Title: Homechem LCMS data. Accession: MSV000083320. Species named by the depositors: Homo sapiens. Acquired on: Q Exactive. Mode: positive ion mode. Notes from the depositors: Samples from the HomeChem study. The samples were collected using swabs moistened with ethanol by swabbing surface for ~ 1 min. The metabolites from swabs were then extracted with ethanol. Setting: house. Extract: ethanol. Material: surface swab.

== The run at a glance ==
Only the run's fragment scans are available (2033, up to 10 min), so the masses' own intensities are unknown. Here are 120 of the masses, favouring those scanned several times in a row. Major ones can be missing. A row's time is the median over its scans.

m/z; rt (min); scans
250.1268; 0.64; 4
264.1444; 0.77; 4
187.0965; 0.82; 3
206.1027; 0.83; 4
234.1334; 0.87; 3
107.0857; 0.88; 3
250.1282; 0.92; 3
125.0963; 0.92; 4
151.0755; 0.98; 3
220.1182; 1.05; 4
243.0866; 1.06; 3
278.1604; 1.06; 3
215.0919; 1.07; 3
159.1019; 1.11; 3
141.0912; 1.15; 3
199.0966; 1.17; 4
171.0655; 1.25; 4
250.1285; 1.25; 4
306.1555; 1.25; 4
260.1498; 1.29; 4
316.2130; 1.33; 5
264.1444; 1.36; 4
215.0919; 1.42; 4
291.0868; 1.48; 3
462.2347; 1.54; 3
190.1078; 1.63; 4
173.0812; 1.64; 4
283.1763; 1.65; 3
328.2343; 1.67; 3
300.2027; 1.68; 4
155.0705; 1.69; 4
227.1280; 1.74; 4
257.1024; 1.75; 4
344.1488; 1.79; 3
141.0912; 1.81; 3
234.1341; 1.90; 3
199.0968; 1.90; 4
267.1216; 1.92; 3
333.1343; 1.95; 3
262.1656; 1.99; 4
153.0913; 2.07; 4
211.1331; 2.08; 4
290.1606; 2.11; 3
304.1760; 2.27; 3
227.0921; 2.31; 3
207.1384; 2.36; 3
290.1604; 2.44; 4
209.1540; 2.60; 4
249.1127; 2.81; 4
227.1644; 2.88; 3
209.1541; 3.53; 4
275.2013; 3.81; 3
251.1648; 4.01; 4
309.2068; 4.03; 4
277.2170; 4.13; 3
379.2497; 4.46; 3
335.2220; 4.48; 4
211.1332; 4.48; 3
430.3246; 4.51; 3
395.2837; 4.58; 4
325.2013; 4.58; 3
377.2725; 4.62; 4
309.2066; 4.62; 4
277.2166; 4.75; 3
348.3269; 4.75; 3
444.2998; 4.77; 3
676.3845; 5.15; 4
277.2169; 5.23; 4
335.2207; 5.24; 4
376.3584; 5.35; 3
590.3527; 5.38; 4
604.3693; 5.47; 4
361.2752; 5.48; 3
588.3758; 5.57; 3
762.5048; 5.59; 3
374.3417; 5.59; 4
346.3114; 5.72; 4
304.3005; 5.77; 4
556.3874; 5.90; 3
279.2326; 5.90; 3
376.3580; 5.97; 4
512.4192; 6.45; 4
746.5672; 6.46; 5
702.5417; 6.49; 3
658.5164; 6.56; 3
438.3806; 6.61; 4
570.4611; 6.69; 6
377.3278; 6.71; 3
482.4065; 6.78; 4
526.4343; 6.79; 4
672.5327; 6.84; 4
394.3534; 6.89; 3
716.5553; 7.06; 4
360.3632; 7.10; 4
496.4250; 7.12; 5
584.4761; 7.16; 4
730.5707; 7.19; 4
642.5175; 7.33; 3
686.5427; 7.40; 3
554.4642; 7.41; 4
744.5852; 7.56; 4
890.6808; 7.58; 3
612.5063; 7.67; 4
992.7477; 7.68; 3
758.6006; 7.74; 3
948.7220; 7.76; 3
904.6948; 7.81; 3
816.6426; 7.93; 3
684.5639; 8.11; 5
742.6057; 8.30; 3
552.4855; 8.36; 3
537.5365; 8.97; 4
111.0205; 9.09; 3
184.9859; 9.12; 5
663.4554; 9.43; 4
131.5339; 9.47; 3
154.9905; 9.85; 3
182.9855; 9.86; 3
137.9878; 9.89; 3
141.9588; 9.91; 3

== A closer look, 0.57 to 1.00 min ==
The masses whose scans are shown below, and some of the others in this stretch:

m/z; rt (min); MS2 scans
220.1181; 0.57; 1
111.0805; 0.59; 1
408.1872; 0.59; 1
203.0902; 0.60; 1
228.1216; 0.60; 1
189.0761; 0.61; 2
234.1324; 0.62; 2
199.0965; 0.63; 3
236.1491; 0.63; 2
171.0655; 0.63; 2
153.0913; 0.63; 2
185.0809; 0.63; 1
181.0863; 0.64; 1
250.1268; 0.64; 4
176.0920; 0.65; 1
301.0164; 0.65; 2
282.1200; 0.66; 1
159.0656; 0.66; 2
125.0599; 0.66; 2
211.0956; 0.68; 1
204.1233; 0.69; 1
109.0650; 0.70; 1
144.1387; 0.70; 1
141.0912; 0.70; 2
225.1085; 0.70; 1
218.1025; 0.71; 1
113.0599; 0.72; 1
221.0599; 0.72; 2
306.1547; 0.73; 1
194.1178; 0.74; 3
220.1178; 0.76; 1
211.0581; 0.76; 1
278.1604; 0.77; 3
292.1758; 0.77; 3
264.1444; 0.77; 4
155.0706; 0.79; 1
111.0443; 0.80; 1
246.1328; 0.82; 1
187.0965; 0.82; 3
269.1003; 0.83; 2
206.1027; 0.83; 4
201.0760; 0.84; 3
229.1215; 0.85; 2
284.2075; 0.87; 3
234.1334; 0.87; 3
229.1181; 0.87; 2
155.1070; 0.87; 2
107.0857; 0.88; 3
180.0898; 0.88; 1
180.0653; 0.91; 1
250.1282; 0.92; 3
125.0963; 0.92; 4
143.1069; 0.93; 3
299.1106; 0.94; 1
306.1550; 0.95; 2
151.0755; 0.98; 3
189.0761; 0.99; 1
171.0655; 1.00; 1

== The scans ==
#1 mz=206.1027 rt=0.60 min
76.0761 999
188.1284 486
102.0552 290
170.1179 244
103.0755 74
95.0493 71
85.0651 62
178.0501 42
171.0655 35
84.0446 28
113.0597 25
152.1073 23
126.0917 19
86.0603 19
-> C8H16NO5+; most likely C8H15NO5 as [M+H]+. No structure assigned. Estimated probability 0.77.
Annotated peaks: 76.0761 C3H10NO+; 85.0651 C5H9O+; 95.0493 C6H7O+; 102.0552 C4H8NO2+; 103.0755 C5H11O2+

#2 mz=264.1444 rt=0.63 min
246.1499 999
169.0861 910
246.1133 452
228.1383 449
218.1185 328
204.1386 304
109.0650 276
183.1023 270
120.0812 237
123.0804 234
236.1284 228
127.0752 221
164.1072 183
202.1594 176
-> Ion formula probably C11H22NO6+.

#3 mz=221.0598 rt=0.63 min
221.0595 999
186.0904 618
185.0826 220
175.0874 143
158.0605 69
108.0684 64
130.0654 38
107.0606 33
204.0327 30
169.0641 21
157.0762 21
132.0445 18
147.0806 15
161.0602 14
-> Ion formula probably C10H10ClN4+. Estimated probability 0.69.
Annotated peaks: 107.0606 C6H7N2+; 108.0684 C6H8N2+•; 130.0654 C9H8N+; 185.0826 C10H9N4+; 186.0904 C10H10N4+•; 204.0327 C10H7ClN3+; 221.0595 precursor
Possible structures for C10H9ClN4 [M+H]+ (probability): 4-N-(6-chloropyridazin-3-yl)benzene-1,4-diamine, Nc1ccc(Nc2ccc(Cl)nn2)cc1: 0.15; other: 0.85

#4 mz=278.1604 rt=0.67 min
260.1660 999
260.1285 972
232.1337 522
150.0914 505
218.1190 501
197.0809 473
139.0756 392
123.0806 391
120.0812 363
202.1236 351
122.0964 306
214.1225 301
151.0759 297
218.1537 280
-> Ion formula probably C12H24NO6+. Another ion of the same compound would help confirm this.

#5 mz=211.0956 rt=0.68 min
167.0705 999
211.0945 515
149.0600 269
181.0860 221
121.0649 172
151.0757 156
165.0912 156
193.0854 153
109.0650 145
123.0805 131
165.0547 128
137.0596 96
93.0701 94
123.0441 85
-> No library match. No formula scored well. Precursor loses H2O to 193.0854, CH2O to 181.0860, CH2O2 to 165.0912, C2H6O to 165.0547. Fragments with one fitting formula: 151.0757 C9H11O2+, 123.0441 C7H7O2+, 121.0649 C8H9O+, 109.0650 C7H9O+, 93.0701 C7H9+.

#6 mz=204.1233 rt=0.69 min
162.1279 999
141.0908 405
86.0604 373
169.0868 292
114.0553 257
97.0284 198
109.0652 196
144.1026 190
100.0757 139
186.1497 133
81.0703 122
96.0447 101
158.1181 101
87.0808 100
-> The ion is C9H18NO4+. Estimated probability 0.99.
Annotated peaks: 81.0703 C6H9+; 86.0604 C4H8NO+; 87.0808 C5H11O+; 96.0447 C5H6NO+; 97.0284 C5H5O2+; 100.0757 C5H10NO+; 109.0652 C7H9O+; 114.0553 C5H8NO2+; 141.0908 C8H13O2+; 144.1026 C7H14NO2+; 158.1181 C8H16NO2+; 169.0868 C9H13O3+

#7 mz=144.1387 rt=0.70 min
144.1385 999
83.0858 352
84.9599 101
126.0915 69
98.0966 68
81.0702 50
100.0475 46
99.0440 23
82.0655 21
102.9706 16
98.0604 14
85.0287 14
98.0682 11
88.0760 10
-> C8H18NO+; most likely C8H17NO as [M+H]+. No structure assigned. Estimated probability 0.80.
Annotated peaks: 81.0702 C6H9+; 82.0655 C5H8N+; 83.0858 C6H11+; 98.0966 C6H12N+; 144.1385 precursor
Possible structures for C8H17NO [M+H]+ (probability): 2-(cyclohexylamino)ethanol, OCCNC1CCCCC1: 0.10; 2-(hex-2-enylamino)ethanol, CCCC=CCNCCO: 0.03; other: 0.87

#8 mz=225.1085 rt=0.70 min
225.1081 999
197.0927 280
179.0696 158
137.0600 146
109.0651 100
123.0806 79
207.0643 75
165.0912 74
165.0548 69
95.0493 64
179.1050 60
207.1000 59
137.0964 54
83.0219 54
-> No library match. No formula scored well.

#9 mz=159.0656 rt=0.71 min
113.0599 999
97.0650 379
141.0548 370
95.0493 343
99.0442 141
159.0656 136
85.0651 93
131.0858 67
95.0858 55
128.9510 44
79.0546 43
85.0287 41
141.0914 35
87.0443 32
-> The ion is C7H11O4+. Estimated probability 1.00.
Annotated peaks: 79.0546 C6H7+; 85.0287 C4H5O2+; 85.0651 C5H9O+; 95.0493 C6H7O+; 97.0650 C6H9O+; 99.0442 C5H7O2+; 113.0599 C6H9O2+; 141.0548 C7H9O3+; 159.0656 precursor

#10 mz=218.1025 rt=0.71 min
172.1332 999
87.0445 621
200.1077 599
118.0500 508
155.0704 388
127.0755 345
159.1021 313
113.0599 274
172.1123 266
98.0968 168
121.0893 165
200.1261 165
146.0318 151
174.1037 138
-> C9H16NO5+; most likely C9H15NO5 as [M+H]+. No structure assigned. Estimated probability 0.73.
Annotated peaks: 87.0445 C4H7O2+; 98.0968 C6H12N+; 113.0599 C6H9O2+; 118.0500 C4H8NO3+; 127.0755 C7H11O2+; 155.0704 C8H11O3+; 159.1021 C8H15O3+

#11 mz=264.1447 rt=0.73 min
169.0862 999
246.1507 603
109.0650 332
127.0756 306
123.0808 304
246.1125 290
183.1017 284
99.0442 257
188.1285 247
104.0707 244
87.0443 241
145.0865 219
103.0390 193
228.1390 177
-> Ion formula probably C11H22NO6+. Estimated probability 0.79.
Annotated peaks: 87.0443 C4H7O2+; 99.0442 C5H7O2+; 103.0390 C4H7O3+; 109.0650 C7H9O+; 127.0756 C7H11O2+; 145.0865 C7H13O3+; 169.0862 C9H13O3+; 183.1017 C10H15O3+; 188.1285 C9H18NO3+

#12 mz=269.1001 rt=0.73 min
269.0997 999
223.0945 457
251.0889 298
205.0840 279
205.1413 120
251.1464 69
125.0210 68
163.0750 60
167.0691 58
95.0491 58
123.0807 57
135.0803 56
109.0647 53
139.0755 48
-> C11H18NaO6+; most likely C11H18O6 as [M+Na]+. No structure assigned. Estimated probability 0.82.
Annotated peaks: 95.0491 C6H7O+; 109.0647 C7H9O+; 125.0210 C4H6NaO3+; 135.0803 C9H11O+; 139.0755 C8H11O2+; 163.0750 C10H11O2+; 167.0691 C7H12NaO3+; 205.0840 C10H14NaO3+; 223.0945 C10H16NaO4+; 251.0889 C11H16NaO5+; 269.0997 precursor

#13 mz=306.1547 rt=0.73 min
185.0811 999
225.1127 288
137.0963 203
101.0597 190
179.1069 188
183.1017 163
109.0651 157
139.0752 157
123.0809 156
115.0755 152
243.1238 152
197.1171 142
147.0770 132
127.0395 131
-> C13H24NO7+; most likely C13H20O7 as [M+NH4]+. No structure assigned. Estimated probability 0.79.
Annotated peaks: 101.0597 C5H9O2+; 109.0651 C7H9O+; 115.0755 C6H11O2+; 127.0395 C6H7O3+; 137.0963 C9H13O+; 139.0752 C8H11O2+; 179.1069 C11H15O2+; 183.1017 C10H15O3+; 185.0811 C9H13O4+; 197.1171 C11H17O3+; 225.1127 C12H17O4+; 243.1238 C12H19O5+

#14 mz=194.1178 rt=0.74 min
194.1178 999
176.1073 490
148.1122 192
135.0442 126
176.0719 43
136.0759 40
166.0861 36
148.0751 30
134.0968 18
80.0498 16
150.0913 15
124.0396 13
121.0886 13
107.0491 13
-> The ion is C11H16NO2+. Estimated probability 0.99.
Annotated peaks: 135.0442 C8H7O2+; 136.0759 C8H10NO+; 148.0751 C9H10NO+; 148.1122 C10H14N+; 166.0861 C9H12NO2+; 176.1073 C11H14NO+; 194.1178 precursor

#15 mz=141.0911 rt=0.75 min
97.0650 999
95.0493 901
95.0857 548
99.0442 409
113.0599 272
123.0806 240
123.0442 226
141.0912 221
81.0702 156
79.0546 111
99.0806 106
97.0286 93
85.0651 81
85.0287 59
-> The ion is C8H13O2+. Estimated probability 1.00.
Annotated peaks: 79.0546 C6H7+; 81.0702 C6H9+; 85.0287 C4H5O2+; 85.0651 C5H9O+; 95.0493 C6H7O+; 95.0857 C7H11+; 97.0286 C5H5O2+; 97.0650 C6H9O+; 99.0442 C5H7O2+; 99.0806 C6H11O+; 113.0599 C6H9O2+; 141.0912 precursor

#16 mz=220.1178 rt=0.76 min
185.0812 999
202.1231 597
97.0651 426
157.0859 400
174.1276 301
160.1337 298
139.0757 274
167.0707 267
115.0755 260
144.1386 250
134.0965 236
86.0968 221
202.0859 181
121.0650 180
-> Ion formula probably C9H18NO5+. Estimated probability 0.84.
Annotated peaks: 97.0651 C6H9O+; 115.0755 C6H11O2+; 121.0650 C8H9O+; 139.0757 C8H11O2+; 157.0859 C8H13O3+; 167.0707 C9H11O3+; 185.0812 C9H13O4+

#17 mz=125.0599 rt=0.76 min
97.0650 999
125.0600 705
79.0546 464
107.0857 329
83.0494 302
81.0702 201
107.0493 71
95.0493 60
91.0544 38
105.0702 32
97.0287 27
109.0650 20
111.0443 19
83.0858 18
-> C7H9O2+; most likely C7H8O2 as [M+H]+. No structure assigned. Estimated probability 0.92. Class: Phenols.
Annotated peaks: 79.0546 C6H7+; 81.0702 C6H9+; 83.0494 C5H7O+; 95.0493 C6H7O+; 97.0650 C6H9O+; 107.0493 C7H7O+; 125.0600 precursor
Possible structures for C7H8O2 [M+H]+ (probability): Guaiacol, COc1ccccc1O: 0.23; 3-methoxyphenol, COc1cccc(O)c1: 0.06; 4-Methoxyphenol, COc1ccc(O)cc1: 0.06; Methylhydroquinone, Cc1cc(O)ccc1O: 0.05; other: 0.60

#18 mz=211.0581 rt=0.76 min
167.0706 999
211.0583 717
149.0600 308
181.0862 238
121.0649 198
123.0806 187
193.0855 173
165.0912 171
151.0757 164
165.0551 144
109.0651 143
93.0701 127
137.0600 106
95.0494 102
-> The ion is C8H12NaO5+. Another ion of the same compound would help confirm this.

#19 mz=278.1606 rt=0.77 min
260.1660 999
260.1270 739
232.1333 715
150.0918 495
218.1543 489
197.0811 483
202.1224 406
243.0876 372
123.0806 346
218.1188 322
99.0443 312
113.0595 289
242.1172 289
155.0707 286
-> Ion formula probably C12H24NO6+. Another ion of the same compound would help confirm this.

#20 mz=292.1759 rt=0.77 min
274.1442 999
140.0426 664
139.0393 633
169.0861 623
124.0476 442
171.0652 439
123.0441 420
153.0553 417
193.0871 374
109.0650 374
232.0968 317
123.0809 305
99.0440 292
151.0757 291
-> The ion is C13H26NO6+. This scan alone may not settle the call.

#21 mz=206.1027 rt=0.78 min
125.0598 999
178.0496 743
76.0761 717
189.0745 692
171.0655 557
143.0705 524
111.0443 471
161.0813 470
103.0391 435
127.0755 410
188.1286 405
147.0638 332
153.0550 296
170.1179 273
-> Ion formula probably C8H16NO5+. Estimated probability 0.65.
Annotated peaks: 76.0761 C3H10NO+; 103.0391 C4H7O3+; 111.0443 C6H7O2+; 125.0598 C7H9O2+; 127.0755 C7H11O2+; 143.0705 C7H11O3+; 153.0550 C8H9O3+; 161.0813 C7H13O4+; 171.0655 C8H11O4+

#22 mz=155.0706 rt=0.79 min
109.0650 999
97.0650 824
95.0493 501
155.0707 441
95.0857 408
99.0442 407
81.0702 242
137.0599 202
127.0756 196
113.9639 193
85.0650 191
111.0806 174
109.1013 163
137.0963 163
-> The ion is C8H11O3+. Estimated probability 0.99.
Annotated peaks: 81.0702 C6H9+; 85.0650 C5H9O+; 95.0493 C6H7O+; 97.0650 C6H9O+; 99.0442 C5H7O2+; 109.0650 C7H9O+; 111.0806 C7H11O+; 127.0756 C7H11O2+; 137.0599 C8H9O2+; 155.0707 precursor

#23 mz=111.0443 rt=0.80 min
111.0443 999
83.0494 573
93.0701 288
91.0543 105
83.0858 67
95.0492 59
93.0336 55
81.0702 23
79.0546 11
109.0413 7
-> C6H7O2+; most likely C6H6O2 as [M+H]+. No structure assigned. Estimated probability 0.87.
Annotated peaks: 83.0494 C5H7O+; 93.0336 C6H5O+
Possible structures for C6H6O2 [M+H]+ (probability): Resorcinol, Oc1cccc(O)c1: 0.04; Catechol, Oc1ccccc1O: 0.04; Hydroquinone, Oc1ccc(O)cc1: 0.04; other: 0.88

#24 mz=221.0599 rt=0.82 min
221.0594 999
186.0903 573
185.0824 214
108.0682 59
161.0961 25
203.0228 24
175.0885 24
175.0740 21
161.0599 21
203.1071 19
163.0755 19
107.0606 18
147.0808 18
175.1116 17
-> C10H10ClN4+; most likely C10H9ClN4 as [M+H]+. No structure assigned. This scan alone may not settle the call. Estimated probability 0.74.
Annotated peaks: 108.0682 C6H8N2+•; 185.0824 C10H9N4+; 186.0903 C10H10N4+•; 221.0594 precursor

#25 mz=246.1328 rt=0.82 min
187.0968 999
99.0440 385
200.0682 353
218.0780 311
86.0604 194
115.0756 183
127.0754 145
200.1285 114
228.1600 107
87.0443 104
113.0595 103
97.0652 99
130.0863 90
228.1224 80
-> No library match. No formula scored well. Fragments with one fitting formula: 130.0863 C6H12NO2+, 127.0754 C7H11O2+, 115.0756 C6H11O2+, 113.0595 C6H9O2+, 99.0440 C5H7O2+, 97.0652 C6H9O+, 87.0443 C4H7O2+, 86.0604 C4H8NO+.

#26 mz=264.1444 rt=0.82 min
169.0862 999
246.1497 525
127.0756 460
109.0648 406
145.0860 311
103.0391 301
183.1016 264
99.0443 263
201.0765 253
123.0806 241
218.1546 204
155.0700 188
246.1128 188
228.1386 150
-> Comes out with scan 12, and the two masses fit one molecule, C11H18O6, as [M+Na]+ there and [M+NH4]+ here. That would make the ion C11H22NO6+.
Annotated peaks: 99.0443 C5H7O2+; 103.0391 C4H7O3+; 109.0648 C7H9O+; 127.0756 C7H11O2+; 145.0860 C7H13O3+; 155.0700 C8H11O3+; 169.0862 C9H13O3+; 183.1016 C10H15O3+; 201.0765 C9H13O5+

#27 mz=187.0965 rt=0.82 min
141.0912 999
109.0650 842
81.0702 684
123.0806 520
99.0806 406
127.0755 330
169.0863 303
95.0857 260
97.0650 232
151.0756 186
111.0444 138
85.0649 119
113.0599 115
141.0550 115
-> The ion is C9H15O4+. Estimated probability 1.00.
Annotated peaks: 81.0702 C6H9+; 85.0649 C5H9O+; 95.0857 C7H11+; 97.0650 C6H9O+; 99.0806 C6H11O+; 109.0650 C7H9O+; 111.0444 C6H7O2+; 113.0599 C6H9O2+; 127.0755 C7H11O2+; 141.0550 C7H9O3+; 141.0912 C8H13O2+; 151.0756 C9H11O2+; 169.0863 C9H13O3+

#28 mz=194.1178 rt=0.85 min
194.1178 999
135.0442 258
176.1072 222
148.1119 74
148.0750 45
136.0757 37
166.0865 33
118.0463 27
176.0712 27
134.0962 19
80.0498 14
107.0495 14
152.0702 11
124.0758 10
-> C11H16NO2+; most likely C11H15NO2 as [M+H]+. No structure assigned. Estimated probability 0.82.
Annotated peaks: 80.0498 C5H6N+; 107.0495 C7H7O+; 134.0962 C9H12N+; 135.0442 C8H7O2+; 136.0757 C8H10NO+; 148.0750 C9H10NO+; 148.1119 C10H14N+; 152.0702 C8H10NO2+; 166.0865 C9H12NO2+; 176.1072 C11H14NO+; 194.1178 precursor
Possible structures for C11H15NO2 [M+H]+ (probability): 2-phenyl-2-(propylamino)acetic acid, CCCNC(C(=O)O)c1ccccc1: 0.13; 2-phenyl-2-(trimethylazaniumyl)acetate, C[N+](C)(C)C(C(=O)[O-])c1ccccc1: 0.07; other: 0.80

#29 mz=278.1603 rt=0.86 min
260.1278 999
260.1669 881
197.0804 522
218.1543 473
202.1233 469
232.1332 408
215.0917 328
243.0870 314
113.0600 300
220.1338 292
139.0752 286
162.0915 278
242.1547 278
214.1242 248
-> Ion formula probably C12H24NO6+. Another ion of the same compound would help confirm this.

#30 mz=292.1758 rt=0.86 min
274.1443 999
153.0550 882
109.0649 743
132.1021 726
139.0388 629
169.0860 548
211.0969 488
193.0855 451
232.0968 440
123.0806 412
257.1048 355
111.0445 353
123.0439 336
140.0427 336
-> C13H26NO6+; most likely C13H25NO6 as [M+H]+. No structure assigned. This scan alone may not settle the call. Estimated probability 0.86.
Annotated peaks: 109.0649 C7H9O+; 111.0445 C6H7O2+; 123.0439 C7H7O2+; 132.1021 C6H14NO2+; 139.0388 C7H7O3+; 153.0550 C8H9O3+; 193.0855 C11H13O3+; 211.0969 C11H15O4+

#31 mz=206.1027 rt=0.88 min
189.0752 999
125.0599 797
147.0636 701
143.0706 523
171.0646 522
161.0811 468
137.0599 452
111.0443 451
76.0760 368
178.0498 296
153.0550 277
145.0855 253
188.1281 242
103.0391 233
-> The ion is C8H16NO5+. Estimated probability 0.93.
Annotated peaks: 103.0391 C4H7O3+; 111.0443 C6H7O2+; 125.0599 C7H9O2+; 143.0706 C7H11O3+; 145.0855 C7H13O3+; 153.0550 C8H9O3+; 161.0811 C7H13O4+; 171.0646 C8H11O4+; 189.0752 C8H13O5+

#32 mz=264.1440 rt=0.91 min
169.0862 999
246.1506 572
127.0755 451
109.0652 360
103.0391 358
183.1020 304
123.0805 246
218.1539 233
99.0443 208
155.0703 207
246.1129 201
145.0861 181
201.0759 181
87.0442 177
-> Comes out with scan 12, and the two masses fit one molecule, C11H18O6, as [M+Na]+ there and [M+NH4]+ here. So this ion is probably C11H22NO6+.
Annotated peaks: 87.0442 C4H7O2+; 99.0443 C5H7O2+; 103.0391 C4H7O3+; 109.0652 C7H9O+; 127.0755 C7H11O2+; 145.0861 C7H13O3+; 155.0703 C8H11O3+; 169.0862 C9H13O3+; 183.1020 C10H15O3+; 201.0759 C9H13O5+

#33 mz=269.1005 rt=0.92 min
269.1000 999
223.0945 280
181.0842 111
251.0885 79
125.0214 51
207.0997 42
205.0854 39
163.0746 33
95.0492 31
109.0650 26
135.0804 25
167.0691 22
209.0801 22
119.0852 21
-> C11H18NaO6+; most likely C11H18O6 as [M+Na]+. No structure assigned. Estimated probability 0.84.
Annotated peaks: 95.0492 C6H7O+; 109.0650 C7H9O+; 119.0852 C9H11+; 125.0214 C4H6NaO3+; 135.0804 C9H11O+; 167.0691 C7H12NaO3+; 181.0842 C8H14NaO3+; 207.0997 C10H16NaO3+; 223.0945 C10H16NaO4+; 251.0885 C11H16NaO5+; 269.1000 precursor

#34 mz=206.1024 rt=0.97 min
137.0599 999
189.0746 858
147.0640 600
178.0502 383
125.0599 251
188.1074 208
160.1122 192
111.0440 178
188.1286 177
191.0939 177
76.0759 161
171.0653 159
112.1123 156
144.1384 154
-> Ion formula probably C8H16NO5+.

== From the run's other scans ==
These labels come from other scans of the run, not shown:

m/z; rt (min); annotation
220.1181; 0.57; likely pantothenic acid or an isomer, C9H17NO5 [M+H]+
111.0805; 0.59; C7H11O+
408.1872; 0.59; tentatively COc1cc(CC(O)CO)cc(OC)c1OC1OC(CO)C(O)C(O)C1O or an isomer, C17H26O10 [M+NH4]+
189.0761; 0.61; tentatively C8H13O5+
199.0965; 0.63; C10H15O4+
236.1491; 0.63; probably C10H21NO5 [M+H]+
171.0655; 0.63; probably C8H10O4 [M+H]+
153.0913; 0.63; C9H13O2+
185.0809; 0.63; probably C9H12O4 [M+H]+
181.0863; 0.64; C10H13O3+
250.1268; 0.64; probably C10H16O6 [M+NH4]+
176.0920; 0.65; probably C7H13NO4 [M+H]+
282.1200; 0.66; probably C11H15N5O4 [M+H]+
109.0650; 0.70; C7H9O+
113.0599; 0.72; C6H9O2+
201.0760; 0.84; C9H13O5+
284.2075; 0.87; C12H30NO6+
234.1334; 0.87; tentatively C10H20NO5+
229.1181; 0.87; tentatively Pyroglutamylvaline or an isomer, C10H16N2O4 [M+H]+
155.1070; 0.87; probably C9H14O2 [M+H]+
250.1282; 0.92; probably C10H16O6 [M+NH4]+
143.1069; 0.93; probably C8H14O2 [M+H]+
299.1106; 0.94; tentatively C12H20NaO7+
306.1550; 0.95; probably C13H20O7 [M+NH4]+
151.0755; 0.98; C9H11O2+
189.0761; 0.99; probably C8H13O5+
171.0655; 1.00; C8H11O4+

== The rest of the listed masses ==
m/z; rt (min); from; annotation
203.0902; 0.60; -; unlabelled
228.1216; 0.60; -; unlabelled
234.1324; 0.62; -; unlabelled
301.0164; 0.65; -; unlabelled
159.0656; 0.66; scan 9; C7H11O4+
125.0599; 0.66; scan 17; probably C7H8O2 [M+H]+
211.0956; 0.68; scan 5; unlabelled
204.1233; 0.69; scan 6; C9H18NO4+
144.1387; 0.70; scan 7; probably C8H17NO [M+H]+
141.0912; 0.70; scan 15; C8H13O2+
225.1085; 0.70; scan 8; unlabelled
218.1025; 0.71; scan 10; probably C9H15NO5 [M+H]+
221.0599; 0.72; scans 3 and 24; probably C10H9ClN4 [M+H]+
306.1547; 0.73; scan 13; probably C13H20O7 [M+NH4]+
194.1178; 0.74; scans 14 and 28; probably C11H15NO2 [M+H]+
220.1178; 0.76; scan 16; tentatively C9H18NO5+
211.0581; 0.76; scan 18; probably C8H12NaO5+
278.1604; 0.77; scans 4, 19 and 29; tentatively C12H24NO6+
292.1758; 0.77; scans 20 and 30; probably C13H25NO6 [M+H]+
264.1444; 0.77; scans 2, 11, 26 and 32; probably C11H18O6 [M+NH4]+
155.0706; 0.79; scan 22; C8H11O3+
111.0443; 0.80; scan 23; probably C6H6O2 [M+H]+
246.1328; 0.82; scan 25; unlabelled
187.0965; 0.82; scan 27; C9H15O4+
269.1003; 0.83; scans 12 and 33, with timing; probably [M+Na]+ of the molecule that gives 264.1444 (C11H18O6)
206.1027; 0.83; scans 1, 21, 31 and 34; probably C8H15NO5 [M+H]+
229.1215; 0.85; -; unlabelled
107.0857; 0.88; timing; probably [M+H-2H2O]+ of the molecule that gives 143.1069 (C8H14O2)
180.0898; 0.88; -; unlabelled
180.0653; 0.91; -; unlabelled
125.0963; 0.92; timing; probably [M+H-H2O]+ of the molecule that gives 143.1069 (C8H14O2)

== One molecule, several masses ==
- At 0.77 min, 2 masses probably come from one molecule, C11H18O6: 264.1444 [M+NH4]+ and 269.1003 [M+Na]+.
- At 0.93 min, 3 masses probably come from one molecule, C8H14O2: 143.1069 [M+H]+, 125.0963 [M+H-H2O]+ and 107.0857 [M+H-2H2O]+.